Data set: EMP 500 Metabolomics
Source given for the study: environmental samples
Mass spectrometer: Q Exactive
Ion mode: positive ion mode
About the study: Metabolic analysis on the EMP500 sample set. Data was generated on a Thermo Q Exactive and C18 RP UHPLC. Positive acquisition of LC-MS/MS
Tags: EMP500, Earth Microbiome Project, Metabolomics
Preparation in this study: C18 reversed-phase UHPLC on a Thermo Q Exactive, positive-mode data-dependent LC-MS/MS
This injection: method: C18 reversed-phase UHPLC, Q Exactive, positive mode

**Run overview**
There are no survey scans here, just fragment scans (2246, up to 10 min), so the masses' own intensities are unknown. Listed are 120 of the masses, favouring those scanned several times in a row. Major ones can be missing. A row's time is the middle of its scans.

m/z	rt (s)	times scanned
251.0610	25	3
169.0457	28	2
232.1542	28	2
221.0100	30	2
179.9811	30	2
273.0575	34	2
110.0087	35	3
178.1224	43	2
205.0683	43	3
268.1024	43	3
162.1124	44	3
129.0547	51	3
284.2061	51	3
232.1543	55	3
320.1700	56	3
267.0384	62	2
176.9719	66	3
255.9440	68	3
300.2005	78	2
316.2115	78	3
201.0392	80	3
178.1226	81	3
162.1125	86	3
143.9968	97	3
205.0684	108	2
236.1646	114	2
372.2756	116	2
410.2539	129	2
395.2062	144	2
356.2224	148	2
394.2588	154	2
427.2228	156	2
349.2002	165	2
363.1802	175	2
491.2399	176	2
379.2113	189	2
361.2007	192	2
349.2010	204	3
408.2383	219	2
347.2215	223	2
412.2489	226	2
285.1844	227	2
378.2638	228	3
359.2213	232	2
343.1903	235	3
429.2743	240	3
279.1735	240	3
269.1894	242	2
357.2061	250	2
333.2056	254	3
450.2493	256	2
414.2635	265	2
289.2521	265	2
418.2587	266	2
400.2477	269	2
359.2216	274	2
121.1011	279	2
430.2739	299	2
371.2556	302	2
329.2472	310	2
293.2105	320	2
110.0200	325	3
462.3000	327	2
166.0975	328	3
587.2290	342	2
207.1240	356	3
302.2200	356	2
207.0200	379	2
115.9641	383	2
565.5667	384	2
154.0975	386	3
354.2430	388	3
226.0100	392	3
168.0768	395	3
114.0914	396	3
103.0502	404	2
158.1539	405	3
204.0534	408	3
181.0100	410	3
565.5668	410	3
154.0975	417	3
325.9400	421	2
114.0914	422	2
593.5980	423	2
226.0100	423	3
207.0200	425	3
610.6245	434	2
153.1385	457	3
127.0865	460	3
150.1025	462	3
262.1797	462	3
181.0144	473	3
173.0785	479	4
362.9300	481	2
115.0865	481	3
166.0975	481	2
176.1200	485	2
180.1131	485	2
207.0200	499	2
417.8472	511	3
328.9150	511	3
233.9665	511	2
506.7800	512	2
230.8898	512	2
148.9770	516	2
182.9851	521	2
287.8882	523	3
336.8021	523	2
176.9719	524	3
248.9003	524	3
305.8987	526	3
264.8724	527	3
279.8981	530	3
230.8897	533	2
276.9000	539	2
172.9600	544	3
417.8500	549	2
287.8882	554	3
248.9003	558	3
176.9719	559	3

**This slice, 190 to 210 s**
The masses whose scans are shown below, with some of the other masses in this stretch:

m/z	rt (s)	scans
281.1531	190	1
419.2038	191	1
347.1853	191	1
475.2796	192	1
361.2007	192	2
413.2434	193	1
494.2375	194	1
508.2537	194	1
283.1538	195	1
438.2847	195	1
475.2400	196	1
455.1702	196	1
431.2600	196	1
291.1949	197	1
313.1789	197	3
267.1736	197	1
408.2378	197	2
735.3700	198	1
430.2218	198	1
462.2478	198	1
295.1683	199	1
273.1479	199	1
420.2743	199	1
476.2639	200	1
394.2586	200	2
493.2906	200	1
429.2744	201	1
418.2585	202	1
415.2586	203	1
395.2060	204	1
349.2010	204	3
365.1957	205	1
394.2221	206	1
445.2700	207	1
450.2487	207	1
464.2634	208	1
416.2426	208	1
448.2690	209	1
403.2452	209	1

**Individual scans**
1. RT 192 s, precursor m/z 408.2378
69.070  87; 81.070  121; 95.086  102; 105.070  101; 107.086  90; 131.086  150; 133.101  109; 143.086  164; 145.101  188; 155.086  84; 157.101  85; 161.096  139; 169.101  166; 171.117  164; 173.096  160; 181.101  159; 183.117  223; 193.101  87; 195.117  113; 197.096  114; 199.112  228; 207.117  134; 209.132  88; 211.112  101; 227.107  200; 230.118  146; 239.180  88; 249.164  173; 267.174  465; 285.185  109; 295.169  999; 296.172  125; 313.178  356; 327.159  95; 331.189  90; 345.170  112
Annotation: C22H34NO6+; most likely C22H30O6 as [M+NH4]+. No structure assigned.
Peaks:
- 69.070: C5H9+
- 81.070: C6H9+
- 95.086: C7H11+
- 105.070: C8H9+
- 107.086: C8H11+
- 133.101: C10H13+
- 143.086: C11H11+
- 155.086: C12H11+
- 157.101: C12H13+
- 161.096: C11H13O+
- 169.101: C13H13+
- 171.117: C13H15+
- 173.096: C12H13O+
- 181.101: C14H13+
- 183.117: C14H15+
- 193.101: C15H13+
- 195.117: C15H15+
- 197.096: C14H13O+
- 199.112: C14H15O+
- 207.117: C16H15+
- 209.132: C16H17+
- 211.112: C15H15O+
- 230.118: C14H16NO2+
- 239.180: C18H23+
- 249.164: C19H21+
- 267.174: C19H23O+
- 285.185: C19H25O2+
- 295.169: C20H23O2+
- 327.159: C20H23O4+
- 331.189: C20H27O4+ (loss of C2H7NO2)
- 345.170: C20H25O5+

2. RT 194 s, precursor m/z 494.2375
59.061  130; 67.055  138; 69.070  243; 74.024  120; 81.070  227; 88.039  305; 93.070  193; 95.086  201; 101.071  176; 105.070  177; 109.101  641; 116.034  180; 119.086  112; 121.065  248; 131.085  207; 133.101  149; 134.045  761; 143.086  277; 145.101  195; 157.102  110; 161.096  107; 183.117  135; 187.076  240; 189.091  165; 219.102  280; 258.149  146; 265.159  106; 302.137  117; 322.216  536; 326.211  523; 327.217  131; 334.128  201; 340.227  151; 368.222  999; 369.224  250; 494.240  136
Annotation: Ion formula probably C25H36NO9+.
Peaks:
- 67.055: C5H7+
- 69.070: C5H9+
- 74.024: C2H4NO2+
- 81.070: C6H9+
- 88.039: C3H6NO2+
- 93.070: C7H9+
- 95.086: C7H11+
- 105.070: C8H9+
- 109.101: C8H13+
- 116.034: C4H6NO3+
- 119.086: C9H11+
- 121.065: C8H9O+
- 133.101: C10H13+
- 134.045: C4H8NO4+
- 143.086: C11H11+
- 157.102: C12H13+
- 161.096: C11H13O+
- 183.117: C14H15+
- 187.076: C12H11O2+
- 189.091: C12H13O2+
- 219.102: C13H15O3+
- 258.149: C16H20NO2+
- 265.159: C19H21O+
- 302.137: C17H20NO4+
- 322.216: C22H28NO+
- 326.211: C21H28NO2+
- 334.128: C17H20NO6+
- 340.227: C22H30NO2+
- 368.222: C23H30NO3+
- 494.240: precursor

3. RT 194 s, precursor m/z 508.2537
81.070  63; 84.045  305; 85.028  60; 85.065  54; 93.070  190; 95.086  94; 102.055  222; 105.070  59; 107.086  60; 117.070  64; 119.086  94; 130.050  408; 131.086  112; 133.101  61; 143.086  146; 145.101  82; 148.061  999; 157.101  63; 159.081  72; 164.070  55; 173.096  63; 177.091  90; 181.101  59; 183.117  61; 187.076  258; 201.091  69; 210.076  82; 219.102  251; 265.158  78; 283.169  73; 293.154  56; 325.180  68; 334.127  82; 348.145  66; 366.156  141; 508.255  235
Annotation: Ion formula probably C26H38NO9+.
Peaks:
- 81.070: C6H9+
- 84.045: C4H6NO+
- 85.028: C4H5O2+
- 85.065: C5H9O+
- 93.070: C7H9+
- 95.086: C7H11+
- 102.055: C4H8NO2+
- 105.070: C8H9+
- 107.086: C8H11+
- 117.070: C9H9+
- 119.086: C9H11+
- 130.050: C5H8NO3+
- 133.101: C10H13+
- 143.086: C11H11+
- 148.061: C5H10NO4+
- 157.101: C12H13+
- 159.081: C11H11O+
- 164.070: C9H10NO2+
- 173.096: C12H13O+
- 177.091: C11H13O2+
- 181.101: C14H13+
- 183.117: C14H15+
- 187.076: C12H11O2+
- 201.091: C13H13O2+
- 210.076: C10H12NO4+
- 219.102: C13H15O3+
- 265.158: C19H21O+
- 283.169: C19H23O2+
- 325.180: C21H25O3+
- 334.127: C17H20NO6+
- 348.145: C18H22NO6+
- 366.156: C18H24NO7+
- 508.255: precursor

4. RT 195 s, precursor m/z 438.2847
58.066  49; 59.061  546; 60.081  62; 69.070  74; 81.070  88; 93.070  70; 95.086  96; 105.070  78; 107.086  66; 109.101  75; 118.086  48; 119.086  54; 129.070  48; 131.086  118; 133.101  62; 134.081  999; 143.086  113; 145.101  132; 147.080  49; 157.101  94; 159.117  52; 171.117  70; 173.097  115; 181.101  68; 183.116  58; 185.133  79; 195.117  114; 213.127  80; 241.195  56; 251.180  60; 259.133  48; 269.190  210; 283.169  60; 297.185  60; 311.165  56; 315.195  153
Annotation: Ion formula probably C24H40NO6+.
Peaks:
- 69.070: C5H9+
- 81.070: C6H9+
- 93.070: C7H9+
- 95.086: C7H11+
- 105.070: C8H9+
- 107.086: C8H11+
- 109.101: C8H13+
- 119.086: C9H11+
- 129.070: C10H9+
- 133.101: C10H13+
- 143.086: C11H11+
- 147.080: C10H11O+
- 157.101: C12H13+
- 159.117: C12H15+
- 171.117: C13H15+
- 173.097: C12H13O+
- 181.101: C14H13+
- 183.116: C14H15+
- 185.133: C14H17+
- 195.117: C15H15+
- 213.127: C15H17O+
- 241.195: C18H25+

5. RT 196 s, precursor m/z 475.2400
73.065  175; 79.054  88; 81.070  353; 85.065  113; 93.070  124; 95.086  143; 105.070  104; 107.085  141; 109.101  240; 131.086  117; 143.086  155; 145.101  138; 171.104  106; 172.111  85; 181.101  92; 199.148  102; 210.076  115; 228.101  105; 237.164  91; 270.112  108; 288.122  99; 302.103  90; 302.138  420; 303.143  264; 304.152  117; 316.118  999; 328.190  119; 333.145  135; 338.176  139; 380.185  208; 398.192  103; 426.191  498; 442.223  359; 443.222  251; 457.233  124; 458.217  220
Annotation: Ion formula probably C20H35N4O9+. The call may need more than this one scan.
Peaks:
- 73.065: C4H9O+
- 79.054: C6H7+
- 81.070: C6H9+
- 85.065: C5H9O+
- 93.070: C7H9+
- 95.086: C7H11+
- 105.070: C8H9+
- 107.085: C8H11+
- 109.101: C8H13+
- 143.086: C11H11+
- 171.104: C12H13N+•
- 172.111: C12H14N+
- 181.101: C14H13+
- 199.148: C15H19+
- 210.076: C10H12NO4+
- 228.101: C14H14NO2+
- 237.164: C18H21+
- 302.138: C17H20NO4+
- 303.143: C14H23O7+
- 316.118: C17H18NO5+
- 328.190: C18H24N4O2+•
- 333.145: C17H21N2O5+
- 398.192: C18H28N3O7+ (loss of C2H7NO2)

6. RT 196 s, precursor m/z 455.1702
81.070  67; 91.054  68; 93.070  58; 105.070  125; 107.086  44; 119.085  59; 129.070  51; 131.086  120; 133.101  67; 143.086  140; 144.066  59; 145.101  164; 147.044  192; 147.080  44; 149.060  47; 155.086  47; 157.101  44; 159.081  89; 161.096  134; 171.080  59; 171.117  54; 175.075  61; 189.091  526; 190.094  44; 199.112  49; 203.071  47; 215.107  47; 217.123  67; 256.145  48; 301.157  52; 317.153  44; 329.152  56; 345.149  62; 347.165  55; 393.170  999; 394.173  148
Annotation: Ion formula probably C25H27O8+.
Peaks:
- 81.070: C6H9+
- 91.054: C7H7+
- 93.070: C7H9+
- 105.070: C8H9+
- 107.086: C8H11+
- 119.085: C9H11+
- 129.070: C10H9+
- 133.101: C10H13+
- 143.086: C11H11+
- 147.044: C9H7O2+
- 147.080: C10H11O+
- 149.060: C9H9O2+
- 155.086: C12H11+
- 157.101: C12H13+
- 159.081: C11H11O+
- 161.096: C11H13O+
- 171.080: C12H11O+
- 171.117: C13H15+
- 175.075: C11H11O2+
- 189.091: C12H13O2+
- 199.112: C14H15O+
- 203.071: C12H11O3+
- 215.107: C14H15O2+
- 217.123: C14H17O2+
- 317.153: C22H21O2+
- 329.152: C23H21O2+
- 345.149: C23H21O3+
- 347.165: C23H23O3+
- 393.170: C24H25O5+ (loss of CH2O3)

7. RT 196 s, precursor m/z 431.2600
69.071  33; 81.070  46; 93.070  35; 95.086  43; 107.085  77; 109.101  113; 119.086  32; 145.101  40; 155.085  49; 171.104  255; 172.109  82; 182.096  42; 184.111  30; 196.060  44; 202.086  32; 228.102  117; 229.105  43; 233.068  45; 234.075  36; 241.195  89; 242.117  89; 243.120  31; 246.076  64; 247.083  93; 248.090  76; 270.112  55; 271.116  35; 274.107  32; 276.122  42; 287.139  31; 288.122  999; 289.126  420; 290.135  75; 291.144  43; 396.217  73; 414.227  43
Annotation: Ion formula probably C20H40NaO8+. This ion alone may not settle the call. Much of the strong signal is not assigned to this ion.

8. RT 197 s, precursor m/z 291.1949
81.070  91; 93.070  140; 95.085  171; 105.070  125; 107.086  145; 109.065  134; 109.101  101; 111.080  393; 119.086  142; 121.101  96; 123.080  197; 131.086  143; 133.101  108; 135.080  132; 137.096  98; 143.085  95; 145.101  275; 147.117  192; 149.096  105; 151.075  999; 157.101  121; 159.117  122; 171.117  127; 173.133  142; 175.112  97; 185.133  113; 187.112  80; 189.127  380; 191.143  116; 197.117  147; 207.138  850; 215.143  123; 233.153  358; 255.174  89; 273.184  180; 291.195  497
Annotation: The ion is C18H27O3+.
Peaks:
- 81.070: C6H9+
- 93.070: C7H9+
- 95.085: C7H11+
- 105.070: C8H9+
- 107.086: C8H11+
- 109.065: C7H9O+
- 109.101: C8H13+
- 111.080: C7H11O+
- 119.086: C9H11+
- 121.101: C9H13+
- 123.080: C8H11O+
- 133.101: C10H13+
- 135.080: C9H11O+
- 137.096: C9H13O+
- 143.085: C11H11+
- 147.117: C11H15+
- 149.096: C10H13O+
- 151.075: C9H11O2+
- 157.101: C12H13+
- 159.117: C12H15+
- 171.117: C13H15+
- 173.133: C13H17+
- 175.112: C12H15O+
- 185.133: C14H17+
- 187.112: C13H15O+
- 189.127: C13H17O+
- 191.143: C13H19O+
- 197.117: C11H17O3+ (loss of C7H10)
- 207.138: C13H19O2+ (loss of C5H8O)
- 215.143: C15H19O+ (loss of C3H8O2)
- 233.153: C15H21O2+ (loss of C3H6O)
- 255.174: C18H23O+ (loss of 2 H2O)
- 273.184: C18H25O2+ (loss of H2O)
- 291.195: precursor

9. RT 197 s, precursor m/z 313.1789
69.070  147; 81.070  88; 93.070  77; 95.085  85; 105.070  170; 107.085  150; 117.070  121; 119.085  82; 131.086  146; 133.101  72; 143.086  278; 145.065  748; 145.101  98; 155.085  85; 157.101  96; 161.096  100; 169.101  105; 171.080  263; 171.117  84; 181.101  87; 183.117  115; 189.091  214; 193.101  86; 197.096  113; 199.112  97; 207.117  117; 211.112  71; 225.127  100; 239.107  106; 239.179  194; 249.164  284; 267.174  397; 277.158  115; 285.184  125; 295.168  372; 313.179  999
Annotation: The ion is C20H25O3+.
Peaks:
- 69.070: C5H9+
- 81.070: C6H9+
- 93.070: C7H9+
- 95.085: C7H11+
- 105.070: C8H9+
- 107.085: C8H11+
- 117.070: C9H9+
- 119.085: C9H11+
- 133.101: C10H13+
- 143.086: C11H11+
- 145.065: C10H9O+
- 155.085: C12H11+
- 157.101: C12H13+
- 161.096: C11H13O+
- 169.101: C13H13+
- 171.080: C12H11O+
- 171.117: C13H15+
- 181.101: C14H13+
- 183.117: C14H15+
- 189.091: C12H13O2+
- 193.101: C15H13+
- 197.096: C14H13O+
- 199.112: C14H15O+
- 207.117: C16H15+
- 211.112: C15H15O+
- 225.127: C16H17O+ (loss of C4H8O2)
- 239.107: C16H15O2+ (loss of C4H10O)
- 239.179: C18H23+ (loss of C2H2O3)
- 249.164: C19H21+ (loss of CH2O2 + H2O)
- 267.174: C19H23O+ (loss of CH2O2)
- 277.158: C20H21O+ (loss of 2 H2O)
- 285.184: C19H25O2+ (loss of CO)
- 295.168: C20H23O2+ (loss of H2O)
- 313.179: precursor

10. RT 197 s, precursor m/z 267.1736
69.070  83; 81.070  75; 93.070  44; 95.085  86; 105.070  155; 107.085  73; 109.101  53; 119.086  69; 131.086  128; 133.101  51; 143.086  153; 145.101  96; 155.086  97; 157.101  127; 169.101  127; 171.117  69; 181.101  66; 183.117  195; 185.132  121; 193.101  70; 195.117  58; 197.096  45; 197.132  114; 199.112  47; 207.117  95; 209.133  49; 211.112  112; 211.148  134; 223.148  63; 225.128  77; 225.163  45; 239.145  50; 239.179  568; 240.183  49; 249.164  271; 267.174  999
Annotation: The ion is C19H23O+.
Peaks:
- 69.070: C5H9+
- 81.070: C6H9+
- 93.070: C7H9+
- 95.085: C7H11+
- 105.070: C8H9+
- 107.085: C8H11+
- 109.101: C8H13+
- 119.086: C9H11+
- 133.101: C10H13+
- 143.086: C11H11+
- 155.086: C12H11+
- 157.101: C12H13+
- 169.101: C13H13+ (loss of C6H10O)
- 171.117: C13H15+ (loss of C6H8O)
- 181.101: C14H13+ (loss of C5H10O)
- 183.117: C14H15+ (loss of C5H8O)
- 185.132: C14H17+ (loss of C5H6O)
- 193.101: C15H13+ (loss of C4H10O)
- 195.117: C15H15+ (loss of C4H8O)
- 197.096: C14H13O+ (loss of C5H10)
- 197.132: C15H17+ (loss of C4H6O)
- 199.112: C14H15O+ (loss of C5H8)
- 207.117: C16H15+ (loss of C3H8O)
- 209.133: C16H17+ (loss of C3H6O)
- 211.112: C15H15O+ (loss of C4H8)
- 211.148: C16H19+ (loss of C3H4O)
- 223.148: C17H19+ (loss of C2H4O)
- 225.128: C16H17O+ (loss of C3H6)
- 225.163: C17H21+ (loss of C2H2O)
- 239.179: C18H23+ (loss of CO)
- 249.164: C19H21+ (loss of H2O)
- 267.174: precursor

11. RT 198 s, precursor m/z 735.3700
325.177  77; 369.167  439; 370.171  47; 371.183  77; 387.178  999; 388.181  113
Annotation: Ion formula probably C40H56NaO11+. Likely class: Prenol lipids.
Peaks:
- 325.177: C19H26NaO3+
- 369.167: C20H26NaO5+
- 371.183: C20H28NaO5+
- 387.178: C20H28NaO6+

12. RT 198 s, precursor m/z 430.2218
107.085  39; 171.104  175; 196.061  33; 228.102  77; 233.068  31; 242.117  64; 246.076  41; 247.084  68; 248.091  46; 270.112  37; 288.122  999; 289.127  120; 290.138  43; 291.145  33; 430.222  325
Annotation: The ion is C24H32NO6+.
Peaks:
- 171.104: C12H13N+•
- 228.102: C14H14NO2+
- 242.117: C15H16NO2+
- 246.076: C13H12NO4+
- 248.091: C13H14NO4+
- 288.122: C16H18NO4+
- 290.138: C16H20NO4+
- 430.222: precursor

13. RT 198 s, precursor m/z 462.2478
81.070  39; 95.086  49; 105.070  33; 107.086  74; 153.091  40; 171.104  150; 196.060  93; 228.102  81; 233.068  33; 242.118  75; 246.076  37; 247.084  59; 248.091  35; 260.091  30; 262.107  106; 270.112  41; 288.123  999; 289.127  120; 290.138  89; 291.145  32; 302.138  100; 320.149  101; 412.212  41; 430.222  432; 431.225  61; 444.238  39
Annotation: C25H36NO7+; most likely C25H35NO7 as [M+H]+. No structure assigned.
Peaks:
- 95.086: C7H11+
- 107.086: C8H11+
- 153.091: C9H13O2+
- 171.104: C12H13N+•
- 196.060: C9H10NO4+
- 228.102: C14H14NO2+
- 242.118: C15H16NO2+
- 262.107: C14H16NO4+
- 270.112: C16H16NO3+
- 288.123: C16H18NO4+
- 290.138: C16H20NO4+
- 302.138: C17H20NO4+
- 320.149: C17H22NO5+
- 412.212: C24H30NO5+
- 430.222: C24H32NO6+ (loss of CH4O)

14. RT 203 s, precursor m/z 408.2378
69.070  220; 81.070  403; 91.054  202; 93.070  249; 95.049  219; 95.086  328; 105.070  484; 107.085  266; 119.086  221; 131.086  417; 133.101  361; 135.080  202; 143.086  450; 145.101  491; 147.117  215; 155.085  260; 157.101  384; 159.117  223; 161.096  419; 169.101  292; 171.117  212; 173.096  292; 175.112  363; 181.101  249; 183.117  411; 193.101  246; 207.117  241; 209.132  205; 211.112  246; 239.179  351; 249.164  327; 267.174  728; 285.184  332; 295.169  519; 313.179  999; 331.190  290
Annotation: C22H34NO6+; most likely C22H30O6 as [M+NH4]+. No structure assigned.
Peaks:
- 69.070: C5H9+
- 81.070: C6H9+
- 91.054: C7H7+
- 93.070: C7H9+
- 95.049: C6H7O+
- 95.086: C7H11+
- 105.070: C8H9+
- 107.085: C8H11+
- 119.086: C9H11+
- 133.101: C10H13+
- 135.080: C9H11O+
- 143.086: C11H11+
- 147.117: C11H15+
- 155.085: C12H11+
- 157.101: C12H13+
- 159.117: C12H15+
- 161.096: C11H13O+
- 169.101: C13H13+
- 171.117: C13H15+
- 173.096: C12H13O+
- 175.112: C12H15O+
- 181.101: C14H13+
- 183.117: C14H15+
- 193.101: C15H13+
- 207.117: C16H15+
- 209.132: C16H17+
- 211.112: C15H15O+
- 239.179: C18H23+
- 249.164: C19H21+
- 267.174: C19H23O+
- 285.184: C19H25O2+
- 295.169: C20H23O2+
- 313.179: C20H25O3+
- 331.190: C20H27O4+ (loss of C2H7NO2)

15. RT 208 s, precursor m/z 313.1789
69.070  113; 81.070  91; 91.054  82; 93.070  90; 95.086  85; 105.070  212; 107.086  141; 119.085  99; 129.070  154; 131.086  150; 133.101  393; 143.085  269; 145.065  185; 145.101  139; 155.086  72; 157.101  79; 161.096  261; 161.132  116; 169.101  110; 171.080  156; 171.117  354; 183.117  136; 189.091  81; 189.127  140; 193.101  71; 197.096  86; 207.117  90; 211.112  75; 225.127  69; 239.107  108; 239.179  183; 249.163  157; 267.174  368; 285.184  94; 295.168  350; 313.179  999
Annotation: The ion is C20H25O3+.
Peaks:
- 69.070: C5H9+
- 81.070: C6H9+
- 91.054: C7H7+
- 93.070: C7H9+
- 95.086: C7H11+
- 105.070: C8H9+
- 107.086: C8H11+
- 119.085: C9H11+
- 129.070: C10H9+
- 133.101: C10H13+
- 143.085: C11H11+
- 145.065: C10H9O+
- 155.086: C12H11+
- 157.101: C12H13+
- 161.096: C11H13O+
- 161.132: C12H17+
- 169.101: C13H13+
- 171.080: C12H11O+
- 171.117: C13H15+
- 183.117: C14H15+
- 189.091: C12H13O2+
- 189.127: C13H17O+
- 193.101: C15H13+
- 197.096: C14H13O+
- 207.117: C16H15+
- 211.112: C15H15O+
- 225.127: C16H17O+ (loss of C4H8O2)
- 239.107: C16H15O2+ (loss of C4H10O)
- 239.179: C18H23+ (loss of C2H2O3)
- 249.163: C19H21+ (loss of CH2O2 + H2O)
- 267.174: C19H23O+ (loss of CH2O2)
- 285.184: C19H25O2+ (loss of CO)
- 295.168: C20H23O2+ (loss of H2O)
- 313.179: precursor

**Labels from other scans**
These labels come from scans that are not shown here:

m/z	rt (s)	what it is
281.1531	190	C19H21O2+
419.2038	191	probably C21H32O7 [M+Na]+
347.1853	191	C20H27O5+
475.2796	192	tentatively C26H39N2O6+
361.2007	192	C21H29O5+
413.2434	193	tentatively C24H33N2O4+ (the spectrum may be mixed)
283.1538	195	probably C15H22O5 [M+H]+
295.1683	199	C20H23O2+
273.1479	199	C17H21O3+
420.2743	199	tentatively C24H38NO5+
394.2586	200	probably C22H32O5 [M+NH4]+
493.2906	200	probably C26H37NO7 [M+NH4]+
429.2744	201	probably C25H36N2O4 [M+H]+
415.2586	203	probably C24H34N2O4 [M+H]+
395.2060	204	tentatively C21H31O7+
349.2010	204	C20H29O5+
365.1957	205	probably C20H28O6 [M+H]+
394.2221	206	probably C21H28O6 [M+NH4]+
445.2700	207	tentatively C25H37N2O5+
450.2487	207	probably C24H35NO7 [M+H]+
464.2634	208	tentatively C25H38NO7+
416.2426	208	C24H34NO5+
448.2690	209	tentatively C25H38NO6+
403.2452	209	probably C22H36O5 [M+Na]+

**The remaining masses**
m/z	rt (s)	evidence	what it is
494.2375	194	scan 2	tentatively C25H36NO9+
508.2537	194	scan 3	tentatively C26H38NO9+
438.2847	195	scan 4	tentatively C24H40NO6+
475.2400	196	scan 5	tentatively C20H35N4O9+
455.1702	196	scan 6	tentatively C25H27O8+
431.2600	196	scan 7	tentatively C20H40NaO8+ (the spectrum may be mixed)
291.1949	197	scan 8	C18H27O3+
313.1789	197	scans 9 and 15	C20H25O3+
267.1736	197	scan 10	C19H23O+
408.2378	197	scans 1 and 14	probably C22H30O6 [M+NH4]+
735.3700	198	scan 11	tentatively C40H56NaO11+
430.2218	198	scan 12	C24H32NO6+
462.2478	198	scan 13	probably C25H35NO7 [M+H]+
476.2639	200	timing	probably [M+H]+ of the molecule that gives 493.2906 (C26H37NO7)
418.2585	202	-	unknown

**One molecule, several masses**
- At 200 s, 2 masses probably come from one molecule, C26H37NO7: 493.2906 [M+NH4]+ and 476.2639 [M+H]+.